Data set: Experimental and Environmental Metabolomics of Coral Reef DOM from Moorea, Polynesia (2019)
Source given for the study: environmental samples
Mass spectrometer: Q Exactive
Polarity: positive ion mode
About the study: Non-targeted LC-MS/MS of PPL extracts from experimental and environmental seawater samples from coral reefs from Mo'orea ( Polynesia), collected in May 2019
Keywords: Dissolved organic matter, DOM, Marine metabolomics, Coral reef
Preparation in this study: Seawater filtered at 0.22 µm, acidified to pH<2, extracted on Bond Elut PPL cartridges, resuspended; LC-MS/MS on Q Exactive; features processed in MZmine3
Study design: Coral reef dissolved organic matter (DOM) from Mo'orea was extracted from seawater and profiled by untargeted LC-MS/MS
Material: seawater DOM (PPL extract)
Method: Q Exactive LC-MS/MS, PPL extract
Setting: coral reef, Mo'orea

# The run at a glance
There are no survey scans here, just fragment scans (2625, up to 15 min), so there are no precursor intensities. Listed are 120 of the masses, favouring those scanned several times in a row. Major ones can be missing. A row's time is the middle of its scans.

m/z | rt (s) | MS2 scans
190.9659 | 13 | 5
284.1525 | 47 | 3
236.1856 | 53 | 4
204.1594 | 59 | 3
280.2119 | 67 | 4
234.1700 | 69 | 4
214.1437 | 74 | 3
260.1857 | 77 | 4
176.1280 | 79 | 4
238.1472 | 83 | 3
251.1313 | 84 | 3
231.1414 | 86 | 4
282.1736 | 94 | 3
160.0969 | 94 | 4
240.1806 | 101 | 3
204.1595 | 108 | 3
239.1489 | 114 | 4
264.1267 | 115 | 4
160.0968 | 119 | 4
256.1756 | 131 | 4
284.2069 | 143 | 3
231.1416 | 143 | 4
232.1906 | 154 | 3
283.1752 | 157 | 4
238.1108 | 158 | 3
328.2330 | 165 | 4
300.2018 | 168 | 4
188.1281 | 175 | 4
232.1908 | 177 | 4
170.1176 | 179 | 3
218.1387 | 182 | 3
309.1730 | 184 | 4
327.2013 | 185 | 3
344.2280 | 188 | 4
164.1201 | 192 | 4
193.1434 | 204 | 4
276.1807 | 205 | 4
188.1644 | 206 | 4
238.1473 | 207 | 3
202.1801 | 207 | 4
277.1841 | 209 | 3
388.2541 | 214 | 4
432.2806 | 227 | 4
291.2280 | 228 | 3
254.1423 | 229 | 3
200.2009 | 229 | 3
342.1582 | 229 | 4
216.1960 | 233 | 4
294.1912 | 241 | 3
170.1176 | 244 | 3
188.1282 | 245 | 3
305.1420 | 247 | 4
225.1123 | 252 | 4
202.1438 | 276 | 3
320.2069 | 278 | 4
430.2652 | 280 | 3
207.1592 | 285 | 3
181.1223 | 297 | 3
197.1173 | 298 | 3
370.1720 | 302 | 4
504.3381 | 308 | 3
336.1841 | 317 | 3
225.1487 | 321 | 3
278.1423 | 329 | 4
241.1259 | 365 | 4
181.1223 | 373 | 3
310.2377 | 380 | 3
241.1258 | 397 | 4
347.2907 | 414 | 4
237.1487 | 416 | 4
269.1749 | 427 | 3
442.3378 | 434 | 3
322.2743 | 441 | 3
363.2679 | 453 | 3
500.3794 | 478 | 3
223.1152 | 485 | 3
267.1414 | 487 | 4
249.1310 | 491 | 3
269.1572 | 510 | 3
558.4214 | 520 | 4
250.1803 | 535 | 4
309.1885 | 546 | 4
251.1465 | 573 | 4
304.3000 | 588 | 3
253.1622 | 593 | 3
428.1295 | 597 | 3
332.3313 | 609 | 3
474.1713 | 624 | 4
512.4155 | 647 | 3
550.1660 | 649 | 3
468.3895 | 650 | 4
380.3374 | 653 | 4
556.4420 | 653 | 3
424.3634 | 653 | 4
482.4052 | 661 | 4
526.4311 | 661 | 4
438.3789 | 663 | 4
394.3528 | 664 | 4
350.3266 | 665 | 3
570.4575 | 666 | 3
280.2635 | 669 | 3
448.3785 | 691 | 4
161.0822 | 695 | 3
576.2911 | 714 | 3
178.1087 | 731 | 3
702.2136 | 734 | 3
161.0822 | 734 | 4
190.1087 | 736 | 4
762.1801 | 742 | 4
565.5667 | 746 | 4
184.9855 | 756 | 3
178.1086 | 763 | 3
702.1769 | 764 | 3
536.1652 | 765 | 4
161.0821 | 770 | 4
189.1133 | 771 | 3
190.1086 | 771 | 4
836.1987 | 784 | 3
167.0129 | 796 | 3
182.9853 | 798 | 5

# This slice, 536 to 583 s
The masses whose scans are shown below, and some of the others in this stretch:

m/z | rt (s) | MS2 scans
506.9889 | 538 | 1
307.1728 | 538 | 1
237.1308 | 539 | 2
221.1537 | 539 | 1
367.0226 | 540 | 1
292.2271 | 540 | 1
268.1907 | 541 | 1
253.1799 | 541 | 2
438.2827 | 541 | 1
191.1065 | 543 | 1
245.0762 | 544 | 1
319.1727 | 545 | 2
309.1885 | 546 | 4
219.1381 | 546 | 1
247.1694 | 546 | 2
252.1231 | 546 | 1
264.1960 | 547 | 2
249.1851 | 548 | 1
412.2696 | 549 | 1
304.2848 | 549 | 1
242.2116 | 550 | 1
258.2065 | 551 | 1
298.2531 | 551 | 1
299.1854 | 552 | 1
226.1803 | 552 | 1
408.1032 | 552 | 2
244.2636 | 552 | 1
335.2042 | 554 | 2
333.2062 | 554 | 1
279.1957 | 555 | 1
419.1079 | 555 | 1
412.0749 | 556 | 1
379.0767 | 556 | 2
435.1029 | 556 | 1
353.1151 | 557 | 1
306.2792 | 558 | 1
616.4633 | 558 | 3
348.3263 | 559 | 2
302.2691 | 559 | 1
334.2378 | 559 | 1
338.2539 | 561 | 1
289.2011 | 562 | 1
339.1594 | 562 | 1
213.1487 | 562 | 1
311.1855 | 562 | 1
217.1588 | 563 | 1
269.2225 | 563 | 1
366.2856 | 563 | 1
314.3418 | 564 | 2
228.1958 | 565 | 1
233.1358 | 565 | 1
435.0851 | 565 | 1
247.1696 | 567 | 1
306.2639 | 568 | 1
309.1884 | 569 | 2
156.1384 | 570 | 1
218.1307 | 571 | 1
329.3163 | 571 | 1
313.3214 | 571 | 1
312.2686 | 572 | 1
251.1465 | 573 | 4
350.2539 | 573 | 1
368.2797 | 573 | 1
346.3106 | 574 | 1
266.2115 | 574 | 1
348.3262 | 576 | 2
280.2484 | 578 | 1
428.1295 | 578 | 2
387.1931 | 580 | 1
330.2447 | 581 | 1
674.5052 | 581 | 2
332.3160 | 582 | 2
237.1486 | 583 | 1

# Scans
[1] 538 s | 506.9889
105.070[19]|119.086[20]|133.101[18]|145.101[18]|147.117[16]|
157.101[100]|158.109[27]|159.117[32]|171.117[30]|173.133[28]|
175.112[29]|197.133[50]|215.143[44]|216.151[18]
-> Fragments with one fitting formula: 173.133 C13H17+, 171.117 C13H15+, 159.117 C12H15+, 157.101 C12H13+, 147.117 C11H15+, 145.101 C11H13+, 133.101 C10H13+, 119.086 C9H11+, 105.070 C8H9+.

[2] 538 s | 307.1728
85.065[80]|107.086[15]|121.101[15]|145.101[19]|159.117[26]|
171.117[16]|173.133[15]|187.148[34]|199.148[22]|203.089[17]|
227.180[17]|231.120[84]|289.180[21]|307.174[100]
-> Ranked ion formulas (unconfirmed): C18H27O2S+, score 0.81. Under C18H27O2S+: peaks explained: 231.120 C15H19S+, 227.180 C17H23+, 203.089 C13H15S+, 199.148 C15H19+, 187.148 C14H19+, 173.133 C13H17+, 171.117 C13H15+, 159.117 C12H15+, 145.101 C11H13+, 121.101 C9H13+, 107.086 C8H11+, 85.065 C5H9O+.

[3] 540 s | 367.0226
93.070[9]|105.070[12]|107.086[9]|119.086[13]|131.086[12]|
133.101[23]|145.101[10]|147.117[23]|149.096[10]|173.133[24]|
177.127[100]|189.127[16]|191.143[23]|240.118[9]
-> Fragments with one fitting formula: 149.096 C10H13O+, 147.117 C11H15+, 145.101 C11H13+, 133.101 C10H13+, 131.086 C10H11+, 119.086 C9H11+, 107.086 C8H11+, 105.070 C8H9+, 93.070 C7H9+. Ranked ion formulas (unconfirmed): C15H22BrCl2O+, score 0.12.

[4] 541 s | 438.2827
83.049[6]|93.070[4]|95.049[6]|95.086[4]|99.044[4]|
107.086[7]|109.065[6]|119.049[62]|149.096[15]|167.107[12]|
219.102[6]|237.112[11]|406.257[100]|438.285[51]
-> Ion formula probably C22H41NNaO6+. Another ion of the same compound would help confirm this. Confidence 0.80.
Peaks:
- 83.049 C5H7O+
- 93.070 C7H9+
- 95.049 C6H7O+
- 95.086 C7H11+
- 99.044 C5H7O2+
- 107.086 C8H11+
- 109.065 C7H9O+
- 119.049 C8H7O+
- 149.096 C10H13O+
- 167.107 C10H15O2+
- 219.102 C13H15O3+
- 237.112 C13H17O4+
- 406.257 C21H37NNaO5+
- 438.285 C22H41NNaO6+ precursor

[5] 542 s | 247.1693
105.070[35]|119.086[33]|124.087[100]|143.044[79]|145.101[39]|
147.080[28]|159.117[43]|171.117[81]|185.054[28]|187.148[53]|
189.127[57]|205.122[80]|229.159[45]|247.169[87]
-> Composition C16H23O2+; not identified further. Confidence 0.99.
Peaks:
- 105.070 C8H9+
- 119.086 C9H11+
- 145.101 C11H13+
- 147.080 C10H11O+
- 159.117 C12H15+
- 171.117 C13H15+
- 187.148 C14H19+
- 189.127 C13H17O+
- 205.122 C13H17O2+
- 229.159 C16H21O+
- 247.169 C16H23O2+ precursor

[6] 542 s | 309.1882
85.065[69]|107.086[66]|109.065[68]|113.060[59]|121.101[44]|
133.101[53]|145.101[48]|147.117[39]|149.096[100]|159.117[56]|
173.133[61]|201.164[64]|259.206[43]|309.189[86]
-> Fragments with one fitting formula: 173.133 C13H17+, 159.117 C12H15+, 149.096 C10H13O+, 147.117 C11H15+, 145.101 C11H13+, 133.101 C10H13+, 121.101 C9H13+, 113.060 C6H9O2+, 109.065 C7H9O+, 107.086 C8H11+, 85.065 C5H9O+. Ranked ion formulas (unconfirmed): C18H29O2S+, score 0.37.

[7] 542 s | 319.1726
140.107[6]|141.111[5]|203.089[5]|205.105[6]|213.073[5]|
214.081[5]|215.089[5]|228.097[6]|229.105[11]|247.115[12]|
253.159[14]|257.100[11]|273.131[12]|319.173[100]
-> Precursor loses C2H6O to 273.131. Fragments with one fitting formula: 140.107 C8H14NO+.

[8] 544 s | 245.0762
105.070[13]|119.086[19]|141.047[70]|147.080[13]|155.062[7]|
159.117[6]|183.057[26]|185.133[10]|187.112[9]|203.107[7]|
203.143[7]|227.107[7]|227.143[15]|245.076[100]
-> Fragments with one fitting formula: 119.086 C9H11+, 105.070 C8H9+. Ranked ion formulas (unconfirmed): C11H18O2PS+, score 0.16.

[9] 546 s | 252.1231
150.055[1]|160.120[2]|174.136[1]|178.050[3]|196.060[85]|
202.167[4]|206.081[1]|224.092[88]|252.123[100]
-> [M+H]+ of C13H17NO4, probably CCOC(=O)c1cc(C(=O)OCC)c(C)nc1C. Confidence 0.73. Class: Pyridines and derivatives.
Possible structures for C13H17NO4 [M+H]+ (probability):
- CCOC(=O)c1cc(C(=O)OCC)c(C)nc1C: 0.73
- diethyl 2-ethylpyridine-3,5-dicarboxylate, CCOC(=O)c1cnc(CC)c(C(=O)OCC)c1: 0.08
- other: 0.19
Peaks:
- 196.060 C9H10NO4+
- 224.092 C11H14NO4+
- 252.123 C13H18NO4+ precursor

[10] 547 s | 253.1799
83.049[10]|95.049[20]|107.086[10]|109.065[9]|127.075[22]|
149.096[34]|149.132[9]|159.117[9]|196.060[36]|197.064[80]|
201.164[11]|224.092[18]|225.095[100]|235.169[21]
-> Ion C15H25O3+, likely [M+H]+ of C15H24O3; structure open.

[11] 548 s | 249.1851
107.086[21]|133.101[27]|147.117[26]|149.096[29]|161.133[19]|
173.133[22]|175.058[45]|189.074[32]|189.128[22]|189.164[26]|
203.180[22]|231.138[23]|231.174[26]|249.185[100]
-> Composition C16H25O2+; not identified further. Confidence 1.00.
Peaks:
- 107.086 C8H11+
- 133.101 C10H13+
- 147.117 C11H15+
- 149.096 C10H13O+
- 161.133 C12H17+
- 173.133 C13H17+
- 189.128 C13H17O+
- 189.164 C14H21+
- 203.180 C15H23+
- 231.174 C16H23O+
- 249.185 C16H25O2+ precursor

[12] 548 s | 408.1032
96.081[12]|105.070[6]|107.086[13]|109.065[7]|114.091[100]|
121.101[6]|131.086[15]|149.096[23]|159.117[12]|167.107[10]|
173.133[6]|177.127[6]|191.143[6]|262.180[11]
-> Fragments with one fitting formula: 173.133 C13H17+, 167.107 C10H15O2+, 159.117 C12H15+, 149.096 C10H13O+, 131.086 C10H11+, 121.101 C9H13+, 114.091 C6H12NO+, 109.065 C7H9O+, 107.086 C8H11+, 105.070 C8H9+, 96.081 C6H10N+. Ranked ion formulas (unconfirmed): C13H24NNaO10P+, score 0.46; C17H18N3O9+, score 0.18.

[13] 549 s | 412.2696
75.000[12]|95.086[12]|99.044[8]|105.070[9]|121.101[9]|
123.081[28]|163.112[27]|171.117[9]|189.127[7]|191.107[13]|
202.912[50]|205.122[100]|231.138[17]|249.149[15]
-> Ion C22H38NO6+, likely [M+NH4]+ of C22H34O6; structure open. Confidence 0.87.
Peaks:
- 95.086 C7H11+
- 99.044 C5H7O2+
- 105.070 C8H9+
- 121.101 C9H13+
- 123.081 C8H11O+
- 163.112 C11H15O+
- 171.117 C13H15+
- 189.127 C13H17O+
- 191.107 C12H15O2+
- 205.122 C13H17O2+
- 249.149 C15H21O3+

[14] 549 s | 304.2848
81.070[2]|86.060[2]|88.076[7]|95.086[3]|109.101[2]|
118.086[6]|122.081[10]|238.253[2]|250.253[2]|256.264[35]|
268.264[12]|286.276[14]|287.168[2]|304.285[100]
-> Ion C17H38NO3+, likely [M+H]+ of C17H37NO3; structure open. Confidence 0.76.
Possible structures for C17H37NO3 [M+H]+ (probability):
- N,N-bis(2-hydroxyethyl)tridecan-1-amine oxide, CCCCCCCCCCCCC[N+]([O-])(CCO)CCO: 0.13
- other: 0.87
Peaks:
- 81.070 C6H9+
- 86.060 C4H8NO+
- 88.076 C4H10NO+
- 95.086 C7H11+
- 109.101 C8H13+
- 118.086 C5H12NO2+
- 122.081 C4H12NO3+
- 238.253 C16H32N+
- 250.253 C17H32N+
- 256.264 C16H34NO+
- 268.264 C17H34NO+
- 304.285 C17H38NO3+ precursor

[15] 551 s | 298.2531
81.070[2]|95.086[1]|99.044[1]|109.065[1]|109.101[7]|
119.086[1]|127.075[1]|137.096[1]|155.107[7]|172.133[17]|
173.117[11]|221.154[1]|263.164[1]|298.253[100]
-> Fragments with one fitting formula: 119.086 C9H11+, 109.101 C8H13+, 95.086 C7H11+, 81.070 C6H9+.

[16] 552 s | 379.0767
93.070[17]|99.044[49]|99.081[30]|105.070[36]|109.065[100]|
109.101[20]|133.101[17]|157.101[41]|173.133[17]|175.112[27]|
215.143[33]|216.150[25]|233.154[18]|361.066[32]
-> Precursor loses H2O to 361.066. Ranked ion formulas (unconfirmed): C16H20BrN4O2+, score 0.82; C19H20ClO4S+, score 0.11. Top candidate: [M+H]+ of C16H19BrN4O2. Under C16H20BrN4O2+: peaks explained: 361.066 C16H18BrN4O+, 216.150 C13H18N3+, 175.112 C12H15O+, 173.133 C13H17+, 157.101 C12H13+, 133.101 C10H13+, 109.101 C8H13+, 109.065 C7H9O+, 105.070 C8H9+, 99.081 C6H11O+, 99.044 C5H7O2+, 93.070 C7H9+.

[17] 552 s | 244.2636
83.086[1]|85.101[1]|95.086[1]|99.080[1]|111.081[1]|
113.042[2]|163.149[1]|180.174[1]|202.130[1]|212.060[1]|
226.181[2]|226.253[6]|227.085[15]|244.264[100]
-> Precursor loses H2O to 226.253. Fragments with one fitting formula: 85.101 C6H13+.

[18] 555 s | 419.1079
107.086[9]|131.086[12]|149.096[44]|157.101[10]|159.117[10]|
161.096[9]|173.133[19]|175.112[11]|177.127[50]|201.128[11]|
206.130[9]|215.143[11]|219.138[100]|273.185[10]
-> Fragments with one fitting formula: 173.133 C13H17+, 159.117 C12H15+, 157.101 C12H13+, 149.096 C10H13O+, 131.086 C10H11+, 107.086 C8H11+. Ranked ion formulas (unconfirmed): C19H19N2O9+, score 0.21; C19H24BrN4O2+, score 0.11.

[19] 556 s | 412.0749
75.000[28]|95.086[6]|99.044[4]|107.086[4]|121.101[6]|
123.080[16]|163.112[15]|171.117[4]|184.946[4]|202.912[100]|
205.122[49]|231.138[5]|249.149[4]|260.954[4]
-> Fragments with one fitting formula: 163.112 C11H15O+, 123.080 C8H11O+, 121.101 C9H13+, 95.086 C7H11+.

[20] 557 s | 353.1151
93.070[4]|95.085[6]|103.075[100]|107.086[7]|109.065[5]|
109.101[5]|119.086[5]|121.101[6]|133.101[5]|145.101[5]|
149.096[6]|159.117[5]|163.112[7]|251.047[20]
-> Ion formula probably C17H22O6P+. This scan alone may not settle the call. Confidence 0.72.
Possible structures for C17H21O6P [M+H]+ (probability):
- COCCOCCOP(=O)(Oc1ccccc1)Oc1ccccc1 (in silico): 0.12
- other: 0.88
Peaks:
- 93.070 C7H9+
- 95.085 C7H11+
- 103.075 C5H11O2+
- 107.086 C8H11+
- 109.065 C7H9O+
- 109.101 C8H13+
- 119.086 C9H11+
- 121.101 C9H13+
- 133.101 C10H13+
- 145.101 C11H13+
- 149.096 C10H13O+
- 159.117 C12H15+
- 163.112 C11H15O+
- 251.047 C12H12O4P+

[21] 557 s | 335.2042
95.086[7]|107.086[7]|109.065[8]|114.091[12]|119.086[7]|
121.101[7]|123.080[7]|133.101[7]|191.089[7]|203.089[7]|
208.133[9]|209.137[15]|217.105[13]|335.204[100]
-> Fragments with one fitting formula: 133.101 C10H13+, 123.080 C8H11O+, 121.101 C9H13+, 119.086 C9H11+, 114.091 C6H12NO+, 109.065 C7H9O+, 107.086 C8H11+, 95.086 C7H11+.

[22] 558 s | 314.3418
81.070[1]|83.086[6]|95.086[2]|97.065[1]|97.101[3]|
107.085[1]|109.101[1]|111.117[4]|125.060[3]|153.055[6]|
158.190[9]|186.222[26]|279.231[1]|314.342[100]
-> Ion formula probably C20H44NO+. Confidence 0.89.
Peaks:
- 81.070 C6H9+
- 83.086 C6H11+
- 95.086 C7H11+
- 97.101 C7H13+
- 111.117 C8H15+
- 158.190 C10H24N+
- 186.222 C12H28N+
- 314.342 C20H44NO+ precursor

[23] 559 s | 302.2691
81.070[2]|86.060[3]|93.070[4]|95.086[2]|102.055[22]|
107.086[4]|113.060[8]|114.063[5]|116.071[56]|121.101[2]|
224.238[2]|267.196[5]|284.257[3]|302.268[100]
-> [M+H]+ of C17H35NO3; probably CCCCCCCCCCCCCNC(C(=O)O)C(C)O or a near isomer. Confidence 0.77.
Peaks:
- 81.070 C6H9+
- 86.060 C4H8NO+
- 93.070 C7H9+
- 95.086 C7H11+
- 102.055 C4H8NO2+
- 107.086 C8H11+
- 113.060 C6H9O2+
- 116.071 C5H10NO2+
- 121.101 C9H13+
- 224.238 C15H30N+
- 302.268 C17H36NO3+ precursor

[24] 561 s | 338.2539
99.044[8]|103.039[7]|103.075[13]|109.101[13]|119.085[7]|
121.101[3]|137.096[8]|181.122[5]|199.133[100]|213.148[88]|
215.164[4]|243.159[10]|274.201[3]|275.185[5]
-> Ion C16H36NO6+, likely [M+NH4]+ of C16H32O6; structure open. Much of the strong signal is not assigned to this ion.

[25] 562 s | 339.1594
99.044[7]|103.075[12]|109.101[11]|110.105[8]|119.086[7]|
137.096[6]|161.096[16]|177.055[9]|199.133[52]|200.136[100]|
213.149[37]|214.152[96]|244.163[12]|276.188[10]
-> Fragments with one fitting formula: 137.096 C9H13O+, 119.086 C9H11+, 109.101 C8H13+, 103.075 C5H11O2+, 99.044 C5H7O2+.

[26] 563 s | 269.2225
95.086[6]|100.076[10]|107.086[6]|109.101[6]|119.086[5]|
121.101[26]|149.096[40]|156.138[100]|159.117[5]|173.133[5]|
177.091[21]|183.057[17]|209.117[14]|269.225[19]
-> Ion formula probably C15H29N2O2+. Another ion of the same compound would help confirm this. Confidence 0.82.
Peaks:
- 95.086 C7H11+
- 100.076 C5H10NO+
- 107.086 C8H11+
- 109.101 C8H13+
- 119.086 C9H11+
- 121.101 C9H13+
- 156.138 C9H18NO+
- 159.117 C12H15+
- 173.133 C13H17+
- 269.225 C15H29N2O2+ precursor

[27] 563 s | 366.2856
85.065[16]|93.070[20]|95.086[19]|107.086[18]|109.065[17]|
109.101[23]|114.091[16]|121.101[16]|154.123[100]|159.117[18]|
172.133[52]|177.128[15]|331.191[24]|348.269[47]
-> Fragments with one fitting formula: 159.117 C12H15+, 154.123 C9H16NO+, 121.101 C9H13+, 114.091 C6H12NO+, 109.101 C8H13+, 109.065 C7H9O+, 107.086 C8H11+, 95.086 C7H11+, 93.070 C7H9+, 85.065 C5H9O+.

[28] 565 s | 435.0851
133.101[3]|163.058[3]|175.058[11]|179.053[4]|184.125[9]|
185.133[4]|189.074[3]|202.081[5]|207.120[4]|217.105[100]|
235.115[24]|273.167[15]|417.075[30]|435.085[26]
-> Precursor loses H2O to 417.075. Ranked ion formulas (unconfirmed): C19H24BrN4OS+, score 0.50; C19H19N2O8S+, score 0.28. Top candidate: [M+H]+ of C19H23BrN4OS. Under C19H24BrN4OS+: fragment formulas: 417.075 C19H22BrN4S+, 235.115 C14H19OS+, 217.105 C14H17S+, 185.133 C14H17+, 179.053 C10H11OS+, 175.058 C11H11S+.

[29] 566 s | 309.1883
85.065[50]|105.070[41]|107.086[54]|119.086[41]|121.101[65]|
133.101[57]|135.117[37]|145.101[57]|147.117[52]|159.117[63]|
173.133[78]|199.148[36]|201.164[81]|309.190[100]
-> Fragments with one fitting formula: 173.133 C13H17+, 159.117 C12H15+, 147.117 C11H15+, 145.101 C11H13+, 135.117 C10H15+, 133.101 C10H13+, 121.101 C9H13+, 119.086 C9H11+, 107.086 C8H11+, 105.070 C8H9+, 85.065 C5H9O+. Ranked ion formulas (unconfirmed): C18H29O2S+, score 0.45.

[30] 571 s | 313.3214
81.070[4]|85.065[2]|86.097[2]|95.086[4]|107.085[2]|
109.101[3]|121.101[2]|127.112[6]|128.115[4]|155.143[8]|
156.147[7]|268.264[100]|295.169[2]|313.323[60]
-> [M+H]+ of C19H40N2O; a weak lead is N-[3-(dimethylamino)propyl]tetradecanamide, CCCCCCCCCCCCCC(=O)NCCCN(C)C or something close to it. Confidence 0.64.
Peaks:
- 95.086 C7H11+
- 127.112 C8H15O+
- 155.143 C10H19O+
- 268.264 C17H34NO+
- 313.323 C19H41N2O+ precursor

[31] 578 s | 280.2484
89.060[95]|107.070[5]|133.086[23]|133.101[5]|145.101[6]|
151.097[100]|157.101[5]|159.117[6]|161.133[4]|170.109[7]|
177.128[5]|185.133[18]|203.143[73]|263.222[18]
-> [M+NH4]+ of C14H30O4; a weak lead is 2-[2-(2-octoxyethoxy)ethoxy]ethanol, CCCCCCCCOCCOCCOCCO or something close to it. Confidence 0.52.
Possible structures for C14H30O4 [M+NH4]+ (probability):
- 2-[2-(2-octoxyethoxy)ethoxy]ethanol, CCCCCCCCOCCOCCOCCO: 0.43
- other: 0.57
Peaks:
- 107.070 C4H11O3+
- 133.101 C10H13+
- 151.097 C6H15O4+
- 263.222 C14H31O4+

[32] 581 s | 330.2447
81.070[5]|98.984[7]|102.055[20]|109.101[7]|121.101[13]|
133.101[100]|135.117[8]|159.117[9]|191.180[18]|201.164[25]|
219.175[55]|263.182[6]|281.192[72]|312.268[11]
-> Fragments with one fitting formula: 159.117 C12H15+, 135.117 C10H15+, 133.101 C10H13+, 121.101 C9H13+, 109.101 C8H13+, 102.055 C4H8NO2+, 81.070 C6H9+.

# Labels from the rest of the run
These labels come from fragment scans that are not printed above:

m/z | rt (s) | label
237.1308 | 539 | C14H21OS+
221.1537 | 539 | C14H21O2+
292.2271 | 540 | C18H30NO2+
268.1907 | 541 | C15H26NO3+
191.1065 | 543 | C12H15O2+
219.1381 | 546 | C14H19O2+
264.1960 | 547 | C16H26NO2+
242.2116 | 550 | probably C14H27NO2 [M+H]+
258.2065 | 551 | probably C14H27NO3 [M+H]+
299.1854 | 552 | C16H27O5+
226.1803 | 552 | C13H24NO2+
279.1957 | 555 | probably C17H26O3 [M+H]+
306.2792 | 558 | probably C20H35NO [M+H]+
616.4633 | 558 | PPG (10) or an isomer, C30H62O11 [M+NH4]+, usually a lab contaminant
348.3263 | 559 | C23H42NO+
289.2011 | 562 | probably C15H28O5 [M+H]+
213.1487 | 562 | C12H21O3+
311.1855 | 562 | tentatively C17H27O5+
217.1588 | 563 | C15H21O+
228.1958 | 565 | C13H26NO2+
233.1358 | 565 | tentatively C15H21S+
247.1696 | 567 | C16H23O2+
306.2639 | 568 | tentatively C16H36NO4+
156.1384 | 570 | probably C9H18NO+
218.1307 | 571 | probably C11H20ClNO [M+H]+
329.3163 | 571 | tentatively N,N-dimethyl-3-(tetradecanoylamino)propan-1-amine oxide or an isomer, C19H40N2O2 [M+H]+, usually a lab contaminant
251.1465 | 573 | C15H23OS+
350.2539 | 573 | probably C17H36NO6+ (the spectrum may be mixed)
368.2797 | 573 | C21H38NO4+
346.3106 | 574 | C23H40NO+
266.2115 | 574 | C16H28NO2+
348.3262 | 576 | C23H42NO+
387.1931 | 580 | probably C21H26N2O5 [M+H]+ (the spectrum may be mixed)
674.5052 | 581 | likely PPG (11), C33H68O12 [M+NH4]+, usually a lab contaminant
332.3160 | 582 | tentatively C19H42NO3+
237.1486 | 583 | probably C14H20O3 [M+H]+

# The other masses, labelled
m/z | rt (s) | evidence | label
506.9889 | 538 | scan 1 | unknown
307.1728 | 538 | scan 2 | unknown
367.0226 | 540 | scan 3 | unknown
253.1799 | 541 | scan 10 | probably C15H24O3 [M+H]+
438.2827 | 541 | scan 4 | tentatively C22H41NNaO6+
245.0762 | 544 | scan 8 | unknown
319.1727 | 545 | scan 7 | unknown
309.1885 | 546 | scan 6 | unknown
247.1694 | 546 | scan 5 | C16H23O2+
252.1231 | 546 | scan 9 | likely CCOC(=O)c1cc(C(=O)OCC)c(C)nc1C, C13H17NO4 [M+H]+
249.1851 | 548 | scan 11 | C16H25O2+
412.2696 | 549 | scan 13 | probably C22H34O6 [M+NH4]+
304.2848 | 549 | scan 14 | probably C17H37NO3 [M+H]+
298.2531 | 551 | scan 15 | unknown
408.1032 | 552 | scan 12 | unknown
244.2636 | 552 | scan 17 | unknown
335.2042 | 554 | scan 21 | unknown
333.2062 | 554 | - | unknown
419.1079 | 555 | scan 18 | unknown
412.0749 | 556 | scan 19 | unknown
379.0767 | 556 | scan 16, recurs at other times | unknown (perhaps background, or a peak's tail)
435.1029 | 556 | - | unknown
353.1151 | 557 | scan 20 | tentatively C17H22O6P+
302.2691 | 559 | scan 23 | likely CCCCCCCCCCCCCNC(C(=O)O)C(C)O or an isomer, C17H35NO3 [M+H]+
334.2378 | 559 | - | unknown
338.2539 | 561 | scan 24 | probably C16H32O6 [M+NH4]+ (the spectrum may be mixed)
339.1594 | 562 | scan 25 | unknown
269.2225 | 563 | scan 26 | tentatively C15H29N2O2+
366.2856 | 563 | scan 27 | unknown
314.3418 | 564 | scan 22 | tentatively C20H44NO+
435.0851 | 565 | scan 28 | unknown
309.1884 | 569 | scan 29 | unknown
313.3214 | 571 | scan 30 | tentatively N-[3-(dimethylamino)propyl]tetradecanamide or an isomer, C19H40N2O [M+H]+, usually a lab contaminant
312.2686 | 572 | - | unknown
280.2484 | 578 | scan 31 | tentatively 2-[2-(2-octoxyethoxy)ethoxy]ethanol or an isomer, C14H30O4 [M+NH4]+, usually a lab contaminant
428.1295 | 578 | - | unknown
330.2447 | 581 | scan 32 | unknown